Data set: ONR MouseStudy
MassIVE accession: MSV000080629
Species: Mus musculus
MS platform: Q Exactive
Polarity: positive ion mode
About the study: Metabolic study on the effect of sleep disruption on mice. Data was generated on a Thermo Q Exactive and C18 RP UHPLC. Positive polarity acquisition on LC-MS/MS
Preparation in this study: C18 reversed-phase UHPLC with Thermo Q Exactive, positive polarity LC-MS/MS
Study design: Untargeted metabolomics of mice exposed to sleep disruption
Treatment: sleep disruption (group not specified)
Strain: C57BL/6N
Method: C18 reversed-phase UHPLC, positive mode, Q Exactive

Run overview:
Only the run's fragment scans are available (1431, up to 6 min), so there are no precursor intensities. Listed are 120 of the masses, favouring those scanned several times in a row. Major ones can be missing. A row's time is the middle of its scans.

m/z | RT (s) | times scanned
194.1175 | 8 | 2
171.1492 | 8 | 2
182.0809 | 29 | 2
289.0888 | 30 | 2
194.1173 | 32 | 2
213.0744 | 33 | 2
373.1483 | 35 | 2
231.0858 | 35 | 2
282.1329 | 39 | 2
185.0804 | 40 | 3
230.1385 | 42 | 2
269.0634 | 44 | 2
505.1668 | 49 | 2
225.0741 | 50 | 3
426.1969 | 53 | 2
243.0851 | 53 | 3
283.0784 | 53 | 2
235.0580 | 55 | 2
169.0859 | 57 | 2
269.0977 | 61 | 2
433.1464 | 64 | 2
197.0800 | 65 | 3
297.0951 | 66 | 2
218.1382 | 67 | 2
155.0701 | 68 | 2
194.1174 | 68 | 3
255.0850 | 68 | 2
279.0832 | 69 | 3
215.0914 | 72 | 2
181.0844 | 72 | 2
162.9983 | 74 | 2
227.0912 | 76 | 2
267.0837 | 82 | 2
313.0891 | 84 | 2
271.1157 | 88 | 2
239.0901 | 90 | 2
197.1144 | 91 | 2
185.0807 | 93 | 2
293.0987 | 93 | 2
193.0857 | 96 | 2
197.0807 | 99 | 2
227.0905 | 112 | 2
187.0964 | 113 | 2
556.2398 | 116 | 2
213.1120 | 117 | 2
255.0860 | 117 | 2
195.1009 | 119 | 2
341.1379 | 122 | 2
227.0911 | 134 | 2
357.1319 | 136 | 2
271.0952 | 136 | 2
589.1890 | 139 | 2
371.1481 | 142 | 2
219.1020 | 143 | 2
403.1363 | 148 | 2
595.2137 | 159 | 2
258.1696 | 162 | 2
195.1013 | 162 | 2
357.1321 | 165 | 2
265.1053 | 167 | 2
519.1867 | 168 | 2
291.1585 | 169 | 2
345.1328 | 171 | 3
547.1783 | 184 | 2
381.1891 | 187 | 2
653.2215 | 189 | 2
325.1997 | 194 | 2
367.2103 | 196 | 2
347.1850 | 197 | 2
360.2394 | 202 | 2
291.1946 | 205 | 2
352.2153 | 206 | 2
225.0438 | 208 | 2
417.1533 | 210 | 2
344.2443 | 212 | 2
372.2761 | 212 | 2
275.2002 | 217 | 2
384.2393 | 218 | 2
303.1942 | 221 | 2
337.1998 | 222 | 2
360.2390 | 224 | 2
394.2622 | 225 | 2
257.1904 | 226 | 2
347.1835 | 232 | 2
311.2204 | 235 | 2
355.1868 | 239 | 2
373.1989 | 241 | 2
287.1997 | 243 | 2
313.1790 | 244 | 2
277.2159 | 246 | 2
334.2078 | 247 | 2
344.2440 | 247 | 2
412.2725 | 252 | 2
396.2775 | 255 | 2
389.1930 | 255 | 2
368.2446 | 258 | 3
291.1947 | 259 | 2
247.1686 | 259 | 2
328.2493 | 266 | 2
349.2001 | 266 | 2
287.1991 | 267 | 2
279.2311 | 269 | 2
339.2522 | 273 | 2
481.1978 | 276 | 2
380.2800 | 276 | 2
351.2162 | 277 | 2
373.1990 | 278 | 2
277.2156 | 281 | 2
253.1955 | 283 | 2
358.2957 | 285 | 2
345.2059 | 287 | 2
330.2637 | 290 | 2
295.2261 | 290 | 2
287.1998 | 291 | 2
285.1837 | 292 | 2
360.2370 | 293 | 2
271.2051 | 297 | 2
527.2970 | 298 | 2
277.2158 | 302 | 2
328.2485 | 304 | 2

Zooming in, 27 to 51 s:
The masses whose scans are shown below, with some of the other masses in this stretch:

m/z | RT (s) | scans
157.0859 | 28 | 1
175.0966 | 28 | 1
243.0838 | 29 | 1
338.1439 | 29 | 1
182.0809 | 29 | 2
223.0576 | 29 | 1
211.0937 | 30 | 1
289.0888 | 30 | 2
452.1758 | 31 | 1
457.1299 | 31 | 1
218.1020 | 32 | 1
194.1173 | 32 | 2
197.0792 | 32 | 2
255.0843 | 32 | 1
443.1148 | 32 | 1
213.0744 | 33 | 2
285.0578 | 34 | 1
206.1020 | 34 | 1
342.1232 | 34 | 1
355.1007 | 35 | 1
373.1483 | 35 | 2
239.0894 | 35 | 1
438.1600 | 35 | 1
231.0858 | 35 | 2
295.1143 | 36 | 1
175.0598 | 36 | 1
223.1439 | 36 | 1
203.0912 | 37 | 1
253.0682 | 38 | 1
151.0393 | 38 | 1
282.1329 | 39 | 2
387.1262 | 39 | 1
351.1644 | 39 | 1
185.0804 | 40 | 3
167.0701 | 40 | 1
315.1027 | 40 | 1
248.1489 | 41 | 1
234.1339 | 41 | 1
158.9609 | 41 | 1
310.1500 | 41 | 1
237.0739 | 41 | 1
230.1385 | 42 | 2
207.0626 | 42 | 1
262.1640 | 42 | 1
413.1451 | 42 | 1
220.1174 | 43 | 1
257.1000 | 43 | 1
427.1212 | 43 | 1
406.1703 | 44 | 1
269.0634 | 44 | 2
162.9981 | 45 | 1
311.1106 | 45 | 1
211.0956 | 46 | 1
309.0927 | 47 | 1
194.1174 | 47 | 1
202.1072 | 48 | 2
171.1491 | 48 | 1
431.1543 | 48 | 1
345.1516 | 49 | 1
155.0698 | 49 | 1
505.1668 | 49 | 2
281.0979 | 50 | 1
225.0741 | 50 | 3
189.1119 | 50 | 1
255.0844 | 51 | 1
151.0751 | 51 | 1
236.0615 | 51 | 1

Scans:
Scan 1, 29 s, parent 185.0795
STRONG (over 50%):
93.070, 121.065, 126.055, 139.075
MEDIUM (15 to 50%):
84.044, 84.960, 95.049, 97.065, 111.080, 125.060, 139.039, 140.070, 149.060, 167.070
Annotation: Composition C9H13O4+; not identified further.
Peaks:
- 167.070: C9H11O3+ (H2O lost)
- 149.060: C9H9O2+ (2 H2O lost)
- 139.075: C8H11O2+ (CH2O2 lost)
- 139.039: C7H7O3+ (C2H6O lost)
- 125.060: C7H9O2+ (C2H4O2 lost)
- 121.065: C8H9O+ (CH2O2 + H2O lost)
- 111.080: C7H11O+ (C2H2O3 lost)
- 97.065: C6H9O+ (C3H4O3 lost)
- 95.049: C6H7O+ (C3H6O3 lost)
- 93.070: C7H9+ (C2H4O4 lost)

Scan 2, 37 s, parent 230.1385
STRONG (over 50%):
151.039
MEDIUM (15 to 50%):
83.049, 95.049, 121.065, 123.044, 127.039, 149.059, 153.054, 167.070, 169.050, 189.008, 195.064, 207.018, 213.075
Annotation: Ion C11H20NO4+, likely [M+NH4]+ of C11H16O4; structure open.
Peaks:
- 167.070: C9H11O3+
- 153.054: C8H9O3+
- 149.059: C9H9O2+
- 127.039: C6H7O3+
- 123.044: C7H7O2+
- 121.065: C8H9O+
- 95.049: C6H7O+
- 83.049: C5H7O+

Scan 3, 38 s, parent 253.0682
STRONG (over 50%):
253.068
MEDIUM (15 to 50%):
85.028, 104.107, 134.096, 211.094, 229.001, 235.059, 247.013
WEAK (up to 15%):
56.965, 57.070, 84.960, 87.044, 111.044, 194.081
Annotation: Low-mass fragments fit 111.044 C6H7O2+, 104.107 C5H14NO+, 87.044 C4H7O2+, 85.028 C4H5O2+, 57.070 C4H9+.

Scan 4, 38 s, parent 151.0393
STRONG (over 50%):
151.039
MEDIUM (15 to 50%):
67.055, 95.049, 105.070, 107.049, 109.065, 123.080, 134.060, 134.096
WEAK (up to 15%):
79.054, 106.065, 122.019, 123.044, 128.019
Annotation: Tentative composition C8H7O3+. Much of the strong signal is not assigned to this ion.

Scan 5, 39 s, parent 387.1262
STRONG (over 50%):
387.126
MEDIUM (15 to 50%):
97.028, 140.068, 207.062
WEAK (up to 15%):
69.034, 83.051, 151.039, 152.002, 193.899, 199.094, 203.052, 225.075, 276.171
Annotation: Ion C15H24NaO10+, likely [M+Na]+ of C15H24O10; structure open.
Peaks:
- 387.126: precursor
- 225.075: C11H13O5+
- 207.062: C9H12NaO4+
- 203.052: C6H12NaO6+
- 199.094: C8H16NaO4+
- 151.039: C8H7O3+
- 97.028: C5H5O2+
- 69.034: C4H5O+

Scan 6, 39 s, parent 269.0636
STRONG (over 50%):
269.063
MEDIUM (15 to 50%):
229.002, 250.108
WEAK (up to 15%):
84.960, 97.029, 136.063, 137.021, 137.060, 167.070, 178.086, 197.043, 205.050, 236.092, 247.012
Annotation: Tentative composition C10H14NaO7+. This scan alone may not settle the call.

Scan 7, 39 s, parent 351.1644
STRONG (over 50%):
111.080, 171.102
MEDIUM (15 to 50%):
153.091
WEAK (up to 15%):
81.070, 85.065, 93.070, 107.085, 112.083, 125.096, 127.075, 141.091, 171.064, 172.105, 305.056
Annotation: Ion C15H27O9+, likely [M+H]+ of C15H26O9; structure open.
Peaks:
- 171.102: C9H15O3+
- 153.091: C9H13O2+
- 141.091: C8H13O2+
- 127.075: C7H11O2+
- 125.096: C8H13O+
- 111.080: C7H11O+
- 107.085: C8H11+
- 93.070: C7H9+
- 85.065: C5H9O+

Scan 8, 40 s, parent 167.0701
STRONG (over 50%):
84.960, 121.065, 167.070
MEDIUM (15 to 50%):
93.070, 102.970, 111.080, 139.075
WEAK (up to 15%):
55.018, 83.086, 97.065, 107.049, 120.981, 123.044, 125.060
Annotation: Composition C9H11O3+; not identified further.
Peaks:
- 167.070: precursor
- 139.075: C8H11O2+ (CO lost)
- 125.060: C7H9O2+ (C2H2O lost)
- 123.044: C7H7O2+ (C2H4O lost)
- 121.065: C8H9O+ (CH2O2 lost)
- 111.080: C7H11O+ (C2O2 lost)
- 107.049: C7H7O+ (C2H4O2 lost)
- 97.065: C6H9O+ (C3H2O2 lost)
- 93.070: C7H9+ (C2H2O3 lost)
- 83.086: C6H11+ (C3O3 lost)
- 55.018: C3H3O+

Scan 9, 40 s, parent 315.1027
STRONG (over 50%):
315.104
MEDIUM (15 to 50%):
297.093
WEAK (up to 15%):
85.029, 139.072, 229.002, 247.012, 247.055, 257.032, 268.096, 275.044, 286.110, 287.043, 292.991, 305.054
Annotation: Mass differences fit H2O to 297.093, C6H8O6 to 139.072. Low-mass fragments fit 85.029 C4H5O2+.

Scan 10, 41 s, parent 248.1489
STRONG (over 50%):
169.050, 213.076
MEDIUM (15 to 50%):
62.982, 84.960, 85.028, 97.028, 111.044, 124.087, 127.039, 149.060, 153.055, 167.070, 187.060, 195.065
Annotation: Composition C11H22NO5+; not identified further. Another ion of the same compound would help confirm this.

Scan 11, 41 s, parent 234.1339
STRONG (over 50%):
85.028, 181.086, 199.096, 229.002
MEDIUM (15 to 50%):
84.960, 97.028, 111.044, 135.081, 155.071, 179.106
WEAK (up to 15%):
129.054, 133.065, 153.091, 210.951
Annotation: Tentative composition C10H20NO5+.
Peaks:
- 199.096: C10H15O4+ (H2O + NH3 lost)
- 181.086: C10H13O3+ (2 H2O + NH3 lost)
- 155.071: C8H11O3+
- 153.091: C9H13O2+
- 135.081: C9H11O+
- 133.065: C9H9O+
- 129.054: C6H9O3+
- 111.044: C6H7O2+
- 97.028: C5H5O2+
- 85.028: C4H5O2+

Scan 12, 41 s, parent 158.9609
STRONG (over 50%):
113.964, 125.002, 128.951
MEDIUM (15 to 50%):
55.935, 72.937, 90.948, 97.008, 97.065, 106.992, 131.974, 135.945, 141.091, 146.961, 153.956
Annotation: Likely inorganic or metal-containing ion.

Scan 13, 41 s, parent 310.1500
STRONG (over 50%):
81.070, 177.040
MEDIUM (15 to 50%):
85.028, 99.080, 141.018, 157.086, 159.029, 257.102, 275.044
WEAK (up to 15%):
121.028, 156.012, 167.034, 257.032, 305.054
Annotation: Ion C12H24NO8+, likely [M+NH4]+ of C12H20O8; structure open.
Peaks:
- 257.102: C12H17O6+ (2 H2O + NH3 lost)
- 177.040: C6H9O6+
- 167.034: C8H7O4+
- 159.029: C6H7O5+
- 157.086: C8H13O3+
- 141.018: C6H5O4+
- 121.028: C7H5O2+
- 99.080: C6H11O+
- 85.028: C4H5O2+
- 81.070: C6H9+

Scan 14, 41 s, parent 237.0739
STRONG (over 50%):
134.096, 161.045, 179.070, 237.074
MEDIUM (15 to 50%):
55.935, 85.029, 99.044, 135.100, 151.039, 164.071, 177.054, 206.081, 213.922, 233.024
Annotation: Tentative composition C10H14NaO5+. Another ion of the same compound would help confirm this.

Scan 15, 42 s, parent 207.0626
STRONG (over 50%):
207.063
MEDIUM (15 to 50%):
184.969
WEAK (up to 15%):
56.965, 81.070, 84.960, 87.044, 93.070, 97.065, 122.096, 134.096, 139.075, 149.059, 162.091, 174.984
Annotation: Low-mass fragments fit 97.065 C6H9O+, 93.070 C7H9+, 87.044 C4H7O2+, 81.070 C6H9+.

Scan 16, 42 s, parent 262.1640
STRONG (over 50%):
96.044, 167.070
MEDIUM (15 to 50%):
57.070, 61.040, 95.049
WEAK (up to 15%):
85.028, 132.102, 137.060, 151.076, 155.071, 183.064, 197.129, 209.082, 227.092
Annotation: Low-mass fragments fit 85.028 C4H5O2+, 57.070 C4H9+. Ranked ion formulas (unconfirmed): C12H24NO5+, score 0.33.

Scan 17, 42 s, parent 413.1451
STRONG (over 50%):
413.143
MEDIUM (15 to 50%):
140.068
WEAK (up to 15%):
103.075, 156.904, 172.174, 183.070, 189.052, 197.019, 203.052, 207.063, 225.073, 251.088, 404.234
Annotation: Tentative composition C18H22N4NaO6+. This scan alone may not settle the call.
Peaks:
- 413.143: precursor
- 251.088: C11H16NaO5+
- 225.073: C9H14NaO5+
- 207.063: C9H12NaO4+
- 203.052: C6H12NaO6+
- 197.019: C7H5N2O5+
- 189.052: C9H10NaO3+
- 140.068: C5H11NNaO2+
- 103.075: C5H11O2+

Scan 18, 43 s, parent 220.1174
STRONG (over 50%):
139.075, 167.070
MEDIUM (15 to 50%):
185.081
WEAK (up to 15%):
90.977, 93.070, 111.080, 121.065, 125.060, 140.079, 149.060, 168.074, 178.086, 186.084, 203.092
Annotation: Ion C9H18NO5+, likely [M+NH4]+ of C9H14O5; structure open.
Peaks:
- 185.081: C9H13O4+ (H2O + NH3 lost)
- 167.070: C9H11O3+ (2 H2O + NH3 lost)
- 149.060: C9H9O2+
- 139.075: C8H11O2+
- 125.060: C7H9O2+
- 121.065: C8H9O+
- 111.080: C7H11O+
- 93.070: C7H9+
Possible structures for C9H14O5 [M+NH4]+ (probability):
- 4-oxononanedioic acid, O=C(O)CCCCC(=O)CCC(=O)O 0.06
- 5-oxononanedioic acid, O=C(O)CCCC(=O)CCCC(=O)O 0.05
- none of these 0.89

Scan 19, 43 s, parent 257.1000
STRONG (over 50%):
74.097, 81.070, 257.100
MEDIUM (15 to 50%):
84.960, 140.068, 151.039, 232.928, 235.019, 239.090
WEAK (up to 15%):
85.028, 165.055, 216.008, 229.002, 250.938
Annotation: Tentative composition C10H18NaO6+. Another ion of the same compound would help confirm this.

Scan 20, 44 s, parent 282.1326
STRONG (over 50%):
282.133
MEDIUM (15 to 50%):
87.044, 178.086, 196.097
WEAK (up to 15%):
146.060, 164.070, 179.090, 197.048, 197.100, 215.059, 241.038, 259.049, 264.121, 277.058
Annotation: [M+H]+ of C14H19NO5; best candidate, uncertain: Sanfetrinem, COC1CCCC2C1=C(C(=O)O)N1C(=O)C(C(C)O)C21.
Peaks:
- 282.133: precursor
- 196.097: C10H14NO3+ (C4H6O2 lost)
- 178.086: C10H12NO2+
- 164.070: C9H10NO2+
- 146.060: C9H8NO+
- 87.044: C4H7O2+
Possible structures for C14H19NO5 [M+H]+ (probability):
- Sanfetrinem, COC1CCCC2C1=C(C(=O)O)N1C(=O)C(C(C)O)C21 0.52
- COC1CCC2C(=C(C(=O)O)N3C(=O)C(C(C)O)C23)C1 0.08
- none of these 0.40

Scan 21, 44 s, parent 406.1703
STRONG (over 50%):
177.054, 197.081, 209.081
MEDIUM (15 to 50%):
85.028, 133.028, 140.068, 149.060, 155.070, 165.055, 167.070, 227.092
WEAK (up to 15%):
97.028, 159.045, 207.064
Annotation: Ion C17H28NO10+, likely [M+NH4]+ of C17H24O10; structure open.
Peaks:
- 227.092: C11H15O5+
- 209.081: C11H13O4+
- 197.081: C10H13O4+
- 177.054: C10H9O3+
- 167.070: C9H11O3+
- 165.055: C9H9O3+
- 159.045: C10H7O2+
- 155.070: C8H11O3+
- 149.060: C9H9O2+
- 133.028: C8H5O2+
- 97.028: C5H5O2+
- 85.028: C4H5O2+
Possible structures for C17H24O10 [M+NH4]+ (probability):
- COc1cc(C2OC3C(OC2CO)OC(CO)C(O)C3O)cc(OC)c1O 0.06
- COc1ccc(C2OC3C(OC2CO)OC(CO)C(O)C3O)c(OC)c1O 0.06
- none of these 0.88

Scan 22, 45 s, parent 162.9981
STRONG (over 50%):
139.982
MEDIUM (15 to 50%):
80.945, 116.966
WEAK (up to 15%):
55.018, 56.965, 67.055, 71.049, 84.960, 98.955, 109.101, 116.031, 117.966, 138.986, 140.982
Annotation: Likely inorganic or metal-containing ion.

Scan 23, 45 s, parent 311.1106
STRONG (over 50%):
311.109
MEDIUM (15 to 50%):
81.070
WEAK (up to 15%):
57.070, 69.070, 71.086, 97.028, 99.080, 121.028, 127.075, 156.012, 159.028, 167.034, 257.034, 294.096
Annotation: Low-mass fragments fit 97.028 C5H5O2+, 81.070 C6H9+, 71.086 C5H11+, 69.070 C5H9+, 57.070 C4H9+. Ranked ion formulas (unconfirmed): C15H19O7+, score 0.13.

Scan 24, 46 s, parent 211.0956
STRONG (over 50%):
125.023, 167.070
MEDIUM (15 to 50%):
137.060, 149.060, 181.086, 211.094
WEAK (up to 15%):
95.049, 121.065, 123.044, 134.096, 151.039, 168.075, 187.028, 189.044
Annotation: Ion C11H15O4+, likely [M+H]+ of C11H14O4; structure open.
Peaks:
- 211.094: precursor
- 181.086: C10H13O3+ (CH2O lost)
- 167.070: C9H11O3+ (C2H4O lost)
- 151.039: C8H7O3+ (C3H8O lost)
- 149.060: C9H9O2+ (C2H6O2 lost)
- 137.060: C8H9O2+ (C3H6O2 lost)
- 125.023: C6H5O3+ (C5H10O lost)
- 123.044: C7H7O2+ (C4H8O2 lost)
- 121.065: C8H9O+ (C3H6O3 lost)
- 95.049: C6H7O+
Possible structures for C11H14O4 [M+H]+ (probability):
- Sinapyl alcohol, COc1cc(C=CCO)cc(OC)c1O 0.17
- C=CC1C(OC)OC=C2C(=O)OCCC21 0.07
- C=CC1C(C)OC=C2C(=O)OCCC21O 0.03
- none of these 0.73

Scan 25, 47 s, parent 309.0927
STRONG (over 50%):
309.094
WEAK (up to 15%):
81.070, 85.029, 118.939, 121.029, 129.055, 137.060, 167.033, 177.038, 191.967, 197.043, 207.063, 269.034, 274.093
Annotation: Low-mass fragments fit 129.055 C6H9O3+, 85.029 C4H5O2+, 81.070 C6H9+.

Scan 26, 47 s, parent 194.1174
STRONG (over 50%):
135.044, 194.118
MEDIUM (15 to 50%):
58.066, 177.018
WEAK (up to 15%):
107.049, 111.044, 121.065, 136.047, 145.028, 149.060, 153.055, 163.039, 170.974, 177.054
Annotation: Ion C11H16NO2+, likely [M+H]+ of C11H15NO2; structure open.
Peaks:
- 194.118: precursor
- 149.060: C9H9O2+ (C2H7N lost)
- 135.044: C8H7O2+ (C3H9N lost)
- 121.065: C8H9O+ (C3H7NO lost)
- 111.044: C6H7O2+ (C5H9N lost)
- 107.049: C7H7O+ (C4H9NO lost)
- 58.066: C3H8N+

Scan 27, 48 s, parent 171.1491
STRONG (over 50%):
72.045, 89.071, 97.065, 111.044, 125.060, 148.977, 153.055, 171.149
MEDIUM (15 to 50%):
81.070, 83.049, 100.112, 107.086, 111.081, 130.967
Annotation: Tentative composition C9H19N2O+. This scan alone may not settle the call.

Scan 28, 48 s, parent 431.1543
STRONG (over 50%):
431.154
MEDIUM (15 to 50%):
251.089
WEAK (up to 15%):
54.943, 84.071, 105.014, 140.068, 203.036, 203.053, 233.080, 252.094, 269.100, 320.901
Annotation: Ion C17H28NaO11+, likely [M+Na]+ of C17H28O11; structure open. Class: Prenol lipids.
Peaks:
- 431.154: precursor
- 269.100: C11H18NaO6+
- 251.089: C11H16NaO5+
- 233.080: C13H13O4+
- 203.053: C6H12NaO6+

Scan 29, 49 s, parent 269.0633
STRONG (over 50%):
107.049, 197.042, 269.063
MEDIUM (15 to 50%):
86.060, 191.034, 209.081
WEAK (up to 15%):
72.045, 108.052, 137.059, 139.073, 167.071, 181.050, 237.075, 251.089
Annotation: Ion C10H14NaO7+, likely [M+Na]+ of C10H14O7; structure open.
Peaks:
- 269.063: precursor
- 197.042: C7H10NaO5+ (C3H4O2 lost)
- 191.034: C10H7O4+
- 181.050: C9H9O4+
- 167.071: C9H11O3+
- 139.073: C6H12NaO2+
- 137.059: C8H9O2+
- 107.049: C7H7O+

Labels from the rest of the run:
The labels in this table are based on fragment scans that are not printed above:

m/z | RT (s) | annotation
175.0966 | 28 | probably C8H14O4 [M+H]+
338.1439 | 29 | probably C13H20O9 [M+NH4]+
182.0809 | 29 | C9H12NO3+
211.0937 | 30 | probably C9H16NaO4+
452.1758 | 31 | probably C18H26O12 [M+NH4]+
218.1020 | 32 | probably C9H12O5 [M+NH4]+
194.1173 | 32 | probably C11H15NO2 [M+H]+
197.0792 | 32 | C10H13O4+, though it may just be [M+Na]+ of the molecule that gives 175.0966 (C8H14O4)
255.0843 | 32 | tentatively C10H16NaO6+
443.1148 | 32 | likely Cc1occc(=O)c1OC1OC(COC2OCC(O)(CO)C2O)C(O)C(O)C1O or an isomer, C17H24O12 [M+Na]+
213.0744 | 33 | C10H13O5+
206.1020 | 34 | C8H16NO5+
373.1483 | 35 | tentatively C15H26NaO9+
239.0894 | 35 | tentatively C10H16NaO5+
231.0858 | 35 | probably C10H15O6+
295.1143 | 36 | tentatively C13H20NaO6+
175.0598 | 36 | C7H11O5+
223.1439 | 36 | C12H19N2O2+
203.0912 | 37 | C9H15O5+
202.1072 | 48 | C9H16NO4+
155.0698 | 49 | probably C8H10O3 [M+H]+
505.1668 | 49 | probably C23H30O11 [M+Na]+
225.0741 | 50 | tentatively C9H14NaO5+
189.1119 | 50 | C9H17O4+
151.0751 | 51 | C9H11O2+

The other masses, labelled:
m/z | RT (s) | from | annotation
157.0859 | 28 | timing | probably [M+H-H2O]+ of the molecule that gives 175.0966 (C8H14O4)
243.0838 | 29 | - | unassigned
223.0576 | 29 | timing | probably [M+Na]+ of the molecule that gives 218.1020 (C9H12O5)
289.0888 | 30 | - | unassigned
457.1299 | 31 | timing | probably [M+Na]+ of the molecule that gives 452.1758 (C18H26O12)
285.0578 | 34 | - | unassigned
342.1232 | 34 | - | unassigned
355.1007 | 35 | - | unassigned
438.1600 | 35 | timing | probably [M+NH4]+ of the molecule that gives 443.1148 (C17H24O12)
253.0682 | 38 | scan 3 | unassigned
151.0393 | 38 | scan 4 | tentatively C8H7O3+ (the spectrum may be mixed)
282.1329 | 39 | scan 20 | tentatively Sanfetrinem, C14H19NO5 [M+H]+
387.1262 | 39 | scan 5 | probably C15H24O10 [M+Na]+
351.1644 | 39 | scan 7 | probably C15H26O9 [M+H]+
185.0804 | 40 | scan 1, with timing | probably [M+H-H2O]+ of the molecule that gives 220.1174 (C9H14O5)
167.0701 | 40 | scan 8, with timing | probably [M+H-2H2O]+ of the molecule that gives 220.1174 (C9H14O5)
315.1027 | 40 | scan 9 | unassigned
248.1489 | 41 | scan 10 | probably C11H22NO5+
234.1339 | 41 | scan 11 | tentatively C10H20NO5+
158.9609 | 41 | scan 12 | probably an inorganic or metal-containing ion
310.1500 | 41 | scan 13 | probably C12H20O8 [M+NH4]+
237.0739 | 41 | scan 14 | tentatively C10H14NaO5+
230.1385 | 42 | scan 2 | probably C11H16O4 [M+NH4]+
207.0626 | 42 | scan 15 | unassigned
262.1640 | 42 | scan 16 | unassigned
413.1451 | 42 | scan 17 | tentatively C18H22N4NaO6+
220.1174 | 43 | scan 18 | probably C9H14O5 [M+NH4]+
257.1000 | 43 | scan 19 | tentatively C10H18NaO6+
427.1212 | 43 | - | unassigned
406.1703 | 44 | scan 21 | probably C17H24O10 [M+NH4]+
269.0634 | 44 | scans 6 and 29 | probably C10H14O7 [M+Na]+
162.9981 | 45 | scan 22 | probably an inorganic or metal-containing ion
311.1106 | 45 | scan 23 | unassigned
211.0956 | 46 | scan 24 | probably C11H14O4 [M+H]+
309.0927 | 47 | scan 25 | unassigned
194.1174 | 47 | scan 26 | probably C11H15NO2 [M+H]+
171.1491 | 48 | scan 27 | tentatively C9H19N2O+
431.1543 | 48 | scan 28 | probably C17H28O11 [M+Na]+
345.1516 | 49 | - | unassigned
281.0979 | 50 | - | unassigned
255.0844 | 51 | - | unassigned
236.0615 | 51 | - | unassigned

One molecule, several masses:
- At 28 s, 2 masses probably come from one molecule, C8H14O4: 175.0966 [M+H]+ and 157.0859 [M+H-H2O]+.
- At 31 s, 2 masses probably come from one molecule, C18H26O12: 452.1758 [M+NH4]+ and 457.1299 [M+Na]+.
- At 32 s, 2 masses probably come from one molecule, C9H12O5: 218.1020 [M+NH4]+ and 223.0576 [M+Na]+.
- At 32 s, 2 masses probably come from one molecule, likely Cc1occc(=O)c1OC1OC(COC2OCC(O)(CO)C2O)C(O)C(O)C1O or an isomer (C17H24O12): 443.1148 [M+Na]+ and 438.1600 [M+NH4]+.
- At 43 s, 3 masses probably come from one molecule, C9H14O5: 220.1174 [M+NH4]+, 185.0804 [M+H-H2O]+ and 167.0701 [M+H-2H2O]+.